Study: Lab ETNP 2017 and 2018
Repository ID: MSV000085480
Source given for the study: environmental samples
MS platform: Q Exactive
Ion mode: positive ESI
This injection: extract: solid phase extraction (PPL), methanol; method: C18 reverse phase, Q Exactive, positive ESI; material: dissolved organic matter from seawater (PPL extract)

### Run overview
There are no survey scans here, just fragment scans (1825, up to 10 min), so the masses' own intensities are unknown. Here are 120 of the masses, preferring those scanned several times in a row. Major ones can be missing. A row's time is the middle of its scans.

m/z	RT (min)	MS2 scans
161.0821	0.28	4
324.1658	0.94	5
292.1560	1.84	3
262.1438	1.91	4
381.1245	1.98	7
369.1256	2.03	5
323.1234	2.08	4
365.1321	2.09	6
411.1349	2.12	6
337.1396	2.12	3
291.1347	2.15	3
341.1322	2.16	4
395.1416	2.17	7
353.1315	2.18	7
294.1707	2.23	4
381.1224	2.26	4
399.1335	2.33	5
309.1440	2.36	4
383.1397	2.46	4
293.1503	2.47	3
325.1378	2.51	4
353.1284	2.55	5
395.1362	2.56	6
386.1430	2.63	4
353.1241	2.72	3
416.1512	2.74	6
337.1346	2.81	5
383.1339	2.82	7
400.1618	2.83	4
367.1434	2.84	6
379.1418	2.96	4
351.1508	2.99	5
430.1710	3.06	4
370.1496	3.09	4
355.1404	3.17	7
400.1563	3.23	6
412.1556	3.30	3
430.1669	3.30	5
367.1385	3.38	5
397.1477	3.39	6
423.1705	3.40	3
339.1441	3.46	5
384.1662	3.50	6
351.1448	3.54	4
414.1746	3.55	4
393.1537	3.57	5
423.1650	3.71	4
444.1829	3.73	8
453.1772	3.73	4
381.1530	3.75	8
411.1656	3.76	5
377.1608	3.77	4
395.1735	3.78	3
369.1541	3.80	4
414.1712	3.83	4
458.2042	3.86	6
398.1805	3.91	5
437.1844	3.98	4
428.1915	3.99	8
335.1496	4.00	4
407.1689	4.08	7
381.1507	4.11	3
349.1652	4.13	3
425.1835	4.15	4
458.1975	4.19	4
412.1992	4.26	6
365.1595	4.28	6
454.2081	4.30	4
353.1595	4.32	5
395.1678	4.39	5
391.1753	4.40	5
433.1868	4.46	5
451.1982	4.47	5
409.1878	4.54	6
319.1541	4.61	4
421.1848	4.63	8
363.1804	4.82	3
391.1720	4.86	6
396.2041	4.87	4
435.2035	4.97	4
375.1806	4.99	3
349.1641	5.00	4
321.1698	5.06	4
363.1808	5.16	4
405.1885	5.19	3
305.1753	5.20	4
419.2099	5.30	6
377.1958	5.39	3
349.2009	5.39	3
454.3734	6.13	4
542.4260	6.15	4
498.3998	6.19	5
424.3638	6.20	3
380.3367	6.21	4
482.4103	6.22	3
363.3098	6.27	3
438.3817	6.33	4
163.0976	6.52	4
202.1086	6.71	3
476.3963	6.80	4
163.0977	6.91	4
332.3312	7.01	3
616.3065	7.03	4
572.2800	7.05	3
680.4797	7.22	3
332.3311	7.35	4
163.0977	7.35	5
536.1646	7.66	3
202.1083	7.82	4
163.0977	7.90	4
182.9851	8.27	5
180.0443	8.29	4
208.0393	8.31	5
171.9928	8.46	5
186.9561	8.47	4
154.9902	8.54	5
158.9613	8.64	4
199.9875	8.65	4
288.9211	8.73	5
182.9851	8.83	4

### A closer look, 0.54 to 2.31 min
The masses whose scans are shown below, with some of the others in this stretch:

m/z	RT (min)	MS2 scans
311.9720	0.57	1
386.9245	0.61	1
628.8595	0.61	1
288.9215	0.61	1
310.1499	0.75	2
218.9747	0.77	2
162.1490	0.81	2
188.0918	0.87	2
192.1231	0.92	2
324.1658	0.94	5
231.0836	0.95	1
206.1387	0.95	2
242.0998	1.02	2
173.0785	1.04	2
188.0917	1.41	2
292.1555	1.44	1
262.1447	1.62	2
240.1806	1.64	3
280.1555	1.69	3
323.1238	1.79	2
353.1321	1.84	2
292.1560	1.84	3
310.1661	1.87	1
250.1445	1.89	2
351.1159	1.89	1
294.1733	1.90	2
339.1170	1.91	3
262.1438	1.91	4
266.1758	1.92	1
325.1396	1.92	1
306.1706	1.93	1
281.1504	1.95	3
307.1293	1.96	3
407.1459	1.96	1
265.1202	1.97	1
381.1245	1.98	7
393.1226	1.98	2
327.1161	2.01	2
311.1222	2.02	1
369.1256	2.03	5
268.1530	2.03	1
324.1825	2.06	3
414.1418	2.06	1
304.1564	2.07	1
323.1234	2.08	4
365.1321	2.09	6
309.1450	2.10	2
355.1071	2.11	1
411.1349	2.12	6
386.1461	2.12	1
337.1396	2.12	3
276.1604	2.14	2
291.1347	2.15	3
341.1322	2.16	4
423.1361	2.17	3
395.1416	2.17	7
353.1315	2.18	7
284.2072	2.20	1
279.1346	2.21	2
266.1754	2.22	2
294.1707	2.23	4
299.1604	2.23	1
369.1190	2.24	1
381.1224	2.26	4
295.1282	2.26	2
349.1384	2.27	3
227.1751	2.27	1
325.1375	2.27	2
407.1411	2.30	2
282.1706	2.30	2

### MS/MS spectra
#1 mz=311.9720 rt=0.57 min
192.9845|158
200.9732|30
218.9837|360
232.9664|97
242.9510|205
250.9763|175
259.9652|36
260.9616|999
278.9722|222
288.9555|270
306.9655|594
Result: Reads as inorganic or metal-containing ion. (p = 0.80)

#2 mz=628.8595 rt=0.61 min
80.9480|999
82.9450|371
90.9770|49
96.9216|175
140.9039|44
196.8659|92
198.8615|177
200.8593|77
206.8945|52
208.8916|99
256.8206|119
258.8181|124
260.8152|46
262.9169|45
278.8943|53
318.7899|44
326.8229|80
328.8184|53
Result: Reads as inorganic or metal-containing ion. (p = 0.80)

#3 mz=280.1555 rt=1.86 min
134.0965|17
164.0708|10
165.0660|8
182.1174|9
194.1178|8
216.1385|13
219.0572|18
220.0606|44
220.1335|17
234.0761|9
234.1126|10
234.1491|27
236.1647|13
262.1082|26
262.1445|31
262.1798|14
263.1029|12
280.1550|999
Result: Tentative composition C15H22NO4+. (p = 0.58).
Fragment ions: 134.0965 C9H12N+ | 164.0708 C9H10NO2+ | 182.1174 C10H16NO2+ loss of C5H6O2 | 194.1178 C11H16NO2+ loss of C4H6O2 | 216.1385 C14H18NO+ loss of CH2O2 + H2O | 220.1335 C13H18NO2+ loss of C2H4O2 | 234.1126 C13H16NO3+ loss of C2H6O | 234.1491 C14H20NO2+ loss of CH2O2 | 236.1647 C14H22NO2+ loss of CO2 | 262.1445 C15H20NO3+ loss of H2O | 280.1550 C15H22NO4+ precursor

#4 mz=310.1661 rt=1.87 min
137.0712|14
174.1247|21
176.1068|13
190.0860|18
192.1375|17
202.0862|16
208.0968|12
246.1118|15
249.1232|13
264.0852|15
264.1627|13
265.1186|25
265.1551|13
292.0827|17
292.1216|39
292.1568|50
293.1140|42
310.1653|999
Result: Losses from the precursor: H2O to 292.1568. By mass alone: 137.0712 C7H9N2O+. No confident formula. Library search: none.

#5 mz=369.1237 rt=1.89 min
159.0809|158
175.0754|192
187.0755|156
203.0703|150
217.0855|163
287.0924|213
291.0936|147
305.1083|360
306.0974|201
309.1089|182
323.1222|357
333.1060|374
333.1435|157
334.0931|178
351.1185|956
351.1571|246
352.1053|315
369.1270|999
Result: Reads as metal adduct ion. (p = 0.52)

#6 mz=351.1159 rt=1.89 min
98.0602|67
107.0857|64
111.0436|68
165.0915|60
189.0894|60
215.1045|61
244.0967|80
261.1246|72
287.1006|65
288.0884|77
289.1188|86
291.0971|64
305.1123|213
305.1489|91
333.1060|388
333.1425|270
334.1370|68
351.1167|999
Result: Losses from the precursor: H2O to 333.1060, CH2O2 + H2O to 287.1006. By mass alone: 165.0915 C10H13O2+, 107.0857 C8H11+, 98.0602 C5H8NO+. No confident formula. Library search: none.

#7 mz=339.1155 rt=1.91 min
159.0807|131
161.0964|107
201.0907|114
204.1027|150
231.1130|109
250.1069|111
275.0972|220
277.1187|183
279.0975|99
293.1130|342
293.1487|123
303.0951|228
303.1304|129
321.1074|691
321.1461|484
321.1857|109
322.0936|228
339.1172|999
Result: Losses from the precursor: 2 H2O to 303.0951. No confident formula. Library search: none.

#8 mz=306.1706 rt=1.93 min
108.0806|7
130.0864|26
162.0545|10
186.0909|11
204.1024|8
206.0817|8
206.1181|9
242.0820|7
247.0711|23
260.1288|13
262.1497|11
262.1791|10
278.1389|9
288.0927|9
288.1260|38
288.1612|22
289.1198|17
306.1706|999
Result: Tentative composition C17H24NO4+. This scan alone may not settle the call. (p = 0.79).
Chance of each structure for C17H23NO4 [M+H]+: COC1CC=C2CCN3CCCC4(O)COC(=O)C=C4C23C1: 0.10 | other: 0.90
Fragment ions: 108.0806 C7H10N+ | 130.0864 C6H12NO2+ | 162.0545 C9H8NO2+ | 186.0909 C12H12NO+ | 204.1024 C12H14NO2+ | 206.0817 C11H12NO3+ | 206.1181 C12H16NO2+ | 260.1288 C15H18NO3+ loss of C2H6O | 262.1791 C16H24NO2+ loss of CO2 | 278.1389 C15H20NO4+ loss of C2H4 | 306.1706 C17H24NO4+ precursor

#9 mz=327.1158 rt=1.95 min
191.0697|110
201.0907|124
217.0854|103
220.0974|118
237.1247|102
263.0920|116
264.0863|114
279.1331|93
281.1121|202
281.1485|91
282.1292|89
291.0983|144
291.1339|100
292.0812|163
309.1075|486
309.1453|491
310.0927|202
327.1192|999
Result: No confident formula. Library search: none.

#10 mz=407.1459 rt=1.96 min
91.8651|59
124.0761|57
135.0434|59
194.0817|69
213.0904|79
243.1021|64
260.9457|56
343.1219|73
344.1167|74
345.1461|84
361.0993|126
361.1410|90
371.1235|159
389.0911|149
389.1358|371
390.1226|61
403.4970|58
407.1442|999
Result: Losses from the precursor: H2O to 389.1358, CH2O2 to 361.1410. By mass alone: 124.0761 C7H10NO+. No confident formula. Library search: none.

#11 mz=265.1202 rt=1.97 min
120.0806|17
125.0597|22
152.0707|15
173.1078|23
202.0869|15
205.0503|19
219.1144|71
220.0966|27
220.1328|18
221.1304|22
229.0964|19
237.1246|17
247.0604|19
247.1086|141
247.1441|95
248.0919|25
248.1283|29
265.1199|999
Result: Losses from the precursor: CO to 237.1246, CO2 to 221.1304, CH2O2 to 219.1144. By mass alone: 173.1078 C11H13N2+, 152.0707 C8H10NO2+, 125.0597 C7H9O2+, 120.0806 C8H10N+. No confident formula. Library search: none.

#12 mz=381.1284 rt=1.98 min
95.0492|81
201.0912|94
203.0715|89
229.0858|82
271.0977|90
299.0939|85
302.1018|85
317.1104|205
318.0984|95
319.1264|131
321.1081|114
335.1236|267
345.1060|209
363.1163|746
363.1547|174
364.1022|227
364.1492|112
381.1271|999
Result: Losses from the precursor: NH3 to 364.1022, CH2O2 to 335.1236, C2H4O2 to 321.1081. By mass alone: 95.0492 C6H7O+. No confident formula. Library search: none.

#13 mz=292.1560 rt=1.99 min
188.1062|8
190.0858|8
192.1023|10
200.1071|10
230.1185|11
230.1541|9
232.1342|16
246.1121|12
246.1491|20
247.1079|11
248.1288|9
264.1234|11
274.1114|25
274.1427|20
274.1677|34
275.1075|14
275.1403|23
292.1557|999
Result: Losses from the precursor: C2H4O2 to 232.1342. No confident formula. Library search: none.

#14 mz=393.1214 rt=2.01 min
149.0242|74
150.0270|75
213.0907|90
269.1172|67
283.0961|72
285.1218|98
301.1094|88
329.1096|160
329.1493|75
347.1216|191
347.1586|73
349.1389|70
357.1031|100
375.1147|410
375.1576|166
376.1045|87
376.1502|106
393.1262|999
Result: No confident formula. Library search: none.

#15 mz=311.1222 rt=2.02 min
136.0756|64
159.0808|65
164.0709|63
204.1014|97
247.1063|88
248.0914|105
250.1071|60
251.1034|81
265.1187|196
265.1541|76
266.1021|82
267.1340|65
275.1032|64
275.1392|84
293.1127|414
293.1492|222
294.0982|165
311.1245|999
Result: Ion C14H19N2O6+, likely [M+H]+ of C14H18N2O6; structure open. (p = 0.84).
Fragment ions: 136.0756 C8H10NO+ | 159.0808 C11H11O+ | 164.0709 C9H10NO2+ | 204.1014 C12H14NO2+ | 248.0914 C13H14NO4+ loss of CH5NO2 | 250.1071 C13H16NO4+ loss of CH3NO2 | 251.1034 C12H15N2O4+ loss of C2H4O2 | 265.1187 C13H17N2O4+ loss of CH2O2 | 266.1021 C13H16NO5+ loss of CH3NO | 267.1340 C13H19N2O4+ loss of CO2 | 275.1032 C14H15N2O4+ loss of 2 H2O | 293.1127 C14H17N2O5+ loss of H2O | 294.0982 C14H16NO6+ loss of NH3 | 311.1245 C14H19N2O6+ precursor

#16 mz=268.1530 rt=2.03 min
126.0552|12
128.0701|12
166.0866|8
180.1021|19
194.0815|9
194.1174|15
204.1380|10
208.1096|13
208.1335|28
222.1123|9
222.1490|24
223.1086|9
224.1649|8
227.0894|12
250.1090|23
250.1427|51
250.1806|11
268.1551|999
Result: Ion C14H22NO4+, likely [M+H]+ of C14H21NO4; structure open. (p = 0.71).
Fragment ions: 126.0552 C6H8NO2+ | 128.0701 C6H10NO2+ | 166.0866 C9H12NO2+ | 180.1021 C10H14NO2+ loss of C4H8O2 | 194.0815 C10H12NO3+ loss of C4H10O | 194.1174 C11H16NO2+ loss of C3H6O2 | 204.1380 C13H18NO+ loss of CH2O2 + H2O | 208.1096 C12H16O3+• | 208.1335 C12H18NO2+ loss of C2H4O2 | 222.1123 C12H16NO3+ loss of C2H6O | 222.1490 C13H20NO2+ loss of CH2O2 | 224.1649 C13H22NO2+ loss of CO2 | 250.1427 C14H20NO3+ loss of H2O | 268.1551 C14H22NO4+ precursor

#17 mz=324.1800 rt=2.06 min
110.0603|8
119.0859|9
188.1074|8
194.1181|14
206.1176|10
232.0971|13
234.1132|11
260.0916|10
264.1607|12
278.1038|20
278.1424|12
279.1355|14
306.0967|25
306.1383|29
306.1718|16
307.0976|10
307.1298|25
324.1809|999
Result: Tentative composition C17H26NO5+. This ion alone may not settle the call.

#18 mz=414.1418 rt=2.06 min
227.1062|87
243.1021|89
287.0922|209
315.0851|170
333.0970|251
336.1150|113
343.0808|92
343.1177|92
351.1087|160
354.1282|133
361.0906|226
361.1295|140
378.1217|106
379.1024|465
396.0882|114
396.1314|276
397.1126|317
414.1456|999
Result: Losses from the precursor: H2O to 396.1314, 2 H2O to 378.1217. No confident formula. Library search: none.

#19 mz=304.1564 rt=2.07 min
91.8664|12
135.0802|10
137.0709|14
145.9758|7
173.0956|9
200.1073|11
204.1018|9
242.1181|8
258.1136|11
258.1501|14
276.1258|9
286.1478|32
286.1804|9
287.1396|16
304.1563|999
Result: Losses from the precursor: C2H4 to 276.1258, CH2O2 to 258.1501. No confident formula. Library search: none.

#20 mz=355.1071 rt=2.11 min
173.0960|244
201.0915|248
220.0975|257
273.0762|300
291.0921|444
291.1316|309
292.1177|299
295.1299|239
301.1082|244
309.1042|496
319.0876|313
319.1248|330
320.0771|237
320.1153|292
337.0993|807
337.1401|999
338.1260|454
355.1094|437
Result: Losses from the precursor: CH2O2 + H2O to 291.0921. No confident formula. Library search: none.

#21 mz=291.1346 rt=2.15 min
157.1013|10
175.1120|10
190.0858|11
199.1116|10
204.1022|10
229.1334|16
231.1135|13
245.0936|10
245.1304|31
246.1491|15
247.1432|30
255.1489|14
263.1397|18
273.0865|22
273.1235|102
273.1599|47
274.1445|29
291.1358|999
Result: Losses from the precursor: H2O to 273.1235, CO to 263.1397, CH2O2 to 245.1304, C2H4O2 to 231.1135. By mass alone: 157.1013 C12H13+. No confident formula. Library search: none.

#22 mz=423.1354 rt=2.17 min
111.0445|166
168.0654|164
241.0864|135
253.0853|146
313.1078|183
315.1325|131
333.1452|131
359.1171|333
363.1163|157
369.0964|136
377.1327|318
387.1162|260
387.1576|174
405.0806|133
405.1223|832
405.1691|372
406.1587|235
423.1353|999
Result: Tentative composition C23H20FN2O5+. This scan alone may not settle the call.

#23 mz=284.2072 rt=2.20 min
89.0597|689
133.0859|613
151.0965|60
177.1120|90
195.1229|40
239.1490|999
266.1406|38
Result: [M+NH4]+ of C12H26O6; best candidate, uncertain: 3,6,9,12,15-Pentaoxaheptadecan-1-ol, CCOCCOCCOCCOCCOCCO. (p = 0.54).
Chance of each structure for C12H26O6 [M+NH4]+: 3,6,9,12,15-Pentaoxaheptadecan-1-ol, CCOCCOCCOCCOCCOCCO: 0.54 | other: 0.46
Fragment ions: 89.0597 C4H9O2+ | 133.0859 C6H13O3+ | 151.0965 C6H15O4+ | 239.1490 C10H23O6+ loss of C2H7N

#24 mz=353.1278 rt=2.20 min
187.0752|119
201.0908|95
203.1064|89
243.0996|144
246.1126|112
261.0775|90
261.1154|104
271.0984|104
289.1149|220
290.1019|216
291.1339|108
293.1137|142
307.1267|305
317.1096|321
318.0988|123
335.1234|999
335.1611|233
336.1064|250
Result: Reads as calcium adduct ion (CaC11H27N3O5S+). (p = 0.66)

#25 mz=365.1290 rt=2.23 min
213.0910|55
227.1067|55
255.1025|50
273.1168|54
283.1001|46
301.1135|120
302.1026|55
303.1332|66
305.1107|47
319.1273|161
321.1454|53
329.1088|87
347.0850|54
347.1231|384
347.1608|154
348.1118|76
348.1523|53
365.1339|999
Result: Reads as metal adduct ion. (p = 0.64)

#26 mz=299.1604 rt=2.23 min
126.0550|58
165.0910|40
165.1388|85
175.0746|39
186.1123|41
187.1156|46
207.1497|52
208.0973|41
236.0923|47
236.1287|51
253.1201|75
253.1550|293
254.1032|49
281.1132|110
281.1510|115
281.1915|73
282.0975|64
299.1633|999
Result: Losses from the precursor: H2O to 281.1510, C2H7N to 254.1032, CH2O2 to 253.1550, C3H9NO2 to 208.0973. By mass alone: 165.1388 C10H17N2+, 126.0550 C6H8NO2+. No confident formula. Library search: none.

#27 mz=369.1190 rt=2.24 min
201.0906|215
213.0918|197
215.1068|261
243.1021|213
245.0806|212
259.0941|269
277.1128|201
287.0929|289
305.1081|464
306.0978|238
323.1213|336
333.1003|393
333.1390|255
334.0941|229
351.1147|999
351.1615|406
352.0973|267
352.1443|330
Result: No confident formula. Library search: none.

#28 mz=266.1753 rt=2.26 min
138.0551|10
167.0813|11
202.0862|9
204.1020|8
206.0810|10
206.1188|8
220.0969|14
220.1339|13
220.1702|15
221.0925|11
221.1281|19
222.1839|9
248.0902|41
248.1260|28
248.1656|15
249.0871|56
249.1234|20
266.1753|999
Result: Ion formula C15H24NO3+; adduct and structure open.

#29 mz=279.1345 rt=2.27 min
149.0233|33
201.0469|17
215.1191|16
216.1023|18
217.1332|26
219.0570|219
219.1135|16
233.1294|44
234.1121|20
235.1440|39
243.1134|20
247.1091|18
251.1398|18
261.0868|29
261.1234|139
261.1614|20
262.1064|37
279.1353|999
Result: Tentative composition C14H19N2O4+. This scan alone may not settle the call. (p = 0.84).
Fragment ions: 149.0233 C8H5O3+ | 216.1023 C13H14NO2+ loss of CH5NO2 | 217.1332 C13H17N2O+ loss of CH2O3 | 219.1135 C12H15N2O2+ loss of C2H4O2 | 233.1294 C13H17N2O2+ loss of CH2O2 | 234.1121 C13H16NO3+ loss of CH3NO | 235.1440 C13H19N2O2+ loss of CO2 | 243.1134 C14H15N2O2+ loss of 2 H2O | 251.1398 C13H19N2O3+ loss of CO | 261.1234 C14H17N2O3+ loss of H2O | 262.1064 C14H16NO4+ loss of NH3 | 279.1353 C14H19N2O4+ precursor

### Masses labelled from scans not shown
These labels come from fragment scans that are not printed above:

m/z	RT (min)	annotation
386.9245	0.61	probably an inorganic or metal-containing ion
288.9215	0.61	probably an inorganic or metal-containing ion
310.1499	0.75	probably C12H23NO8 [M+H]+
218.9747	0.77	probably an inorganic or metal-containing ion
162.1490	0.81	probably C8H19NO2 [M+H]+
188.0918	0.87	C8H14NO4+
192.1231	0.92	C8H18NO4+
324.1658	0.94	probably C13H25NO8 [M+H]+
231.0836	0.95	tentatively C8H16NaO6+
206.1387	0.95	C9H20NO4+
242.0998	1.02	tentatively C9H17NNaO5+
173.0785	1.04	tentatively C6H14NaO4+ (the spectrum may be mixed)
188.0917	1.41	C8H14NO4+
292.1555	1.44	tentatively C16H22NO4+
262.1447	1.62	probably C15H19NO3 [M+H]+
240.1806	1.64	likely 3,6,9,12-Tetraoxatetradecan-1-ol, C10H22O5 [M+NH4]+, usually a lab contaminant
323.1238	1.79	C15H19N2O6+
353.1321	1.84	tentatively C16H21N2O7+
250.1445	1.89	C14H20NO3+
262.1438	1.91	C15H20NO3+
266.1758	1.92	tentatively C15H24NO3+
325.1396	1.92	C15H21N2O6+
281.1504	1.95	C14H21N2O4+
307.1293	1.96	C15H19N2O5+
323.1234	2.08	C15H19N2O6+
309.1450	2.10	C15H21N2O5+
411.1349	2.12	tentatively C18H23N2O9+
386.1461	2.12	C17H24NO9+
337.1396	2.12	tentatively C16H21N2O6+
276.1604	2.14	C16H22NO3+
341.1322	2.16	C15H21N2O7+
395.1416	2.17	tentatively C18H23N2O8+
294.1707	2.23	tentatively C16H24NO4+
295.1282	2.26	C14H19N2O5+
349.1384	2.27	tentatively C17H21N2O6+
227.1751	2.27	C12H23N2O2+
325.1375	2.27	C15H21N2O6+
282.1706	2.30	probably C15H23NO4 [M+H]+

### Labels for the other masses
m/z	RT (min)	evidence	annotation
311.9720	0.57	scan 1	probably an inorganic or metal-containing ion
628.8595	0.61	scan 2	probably an inorganic or metal-containing ion
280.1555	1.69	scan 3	tentatively C15H22NO4+
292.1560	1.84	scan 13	unlabelled
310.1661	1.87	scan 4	unlabelled
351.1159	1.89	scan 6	unlabelled
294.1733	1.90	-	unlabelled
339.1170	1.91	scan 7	unlabelled
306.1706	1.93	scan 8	tentatively C17H24NO4+
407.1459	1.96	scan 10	unlabelled
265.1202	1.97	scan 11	unlabelled
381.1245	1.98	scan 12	unlabelled
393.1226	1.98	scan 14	unlabelled
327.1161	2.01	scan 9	unlabelled
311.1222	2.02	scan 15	probably C14H18N2O6 [M+H]+
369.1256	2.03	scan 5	probably a metal adduct ion
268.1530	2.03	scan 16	probably C14H21NO4 [M+H]+
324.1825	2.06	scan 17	tentatively C17H26NO5+
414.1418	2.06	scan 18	unlabelled
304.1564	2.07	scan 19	unlabelled
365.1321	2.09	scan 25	probably a metal adduct ion
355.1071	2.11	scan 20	unlabelled
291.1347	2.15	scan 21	unlabelled
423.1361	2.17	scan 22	tentatively C23H20FN2O5+
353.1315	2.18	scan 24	probably a calcium adduct ion
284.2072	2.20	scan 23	tentatively 3,6,9,12,15-Pentaoxaheptadecan-1-ol, C12H26O6 [M+NH4]+, usually a lab contaminant
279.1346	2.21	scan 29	tentatively C14H19N2O4+
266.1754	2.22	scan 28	probably C15H24NO3+
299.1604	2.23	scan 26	unlabelled
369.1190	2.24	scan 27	unlabelled
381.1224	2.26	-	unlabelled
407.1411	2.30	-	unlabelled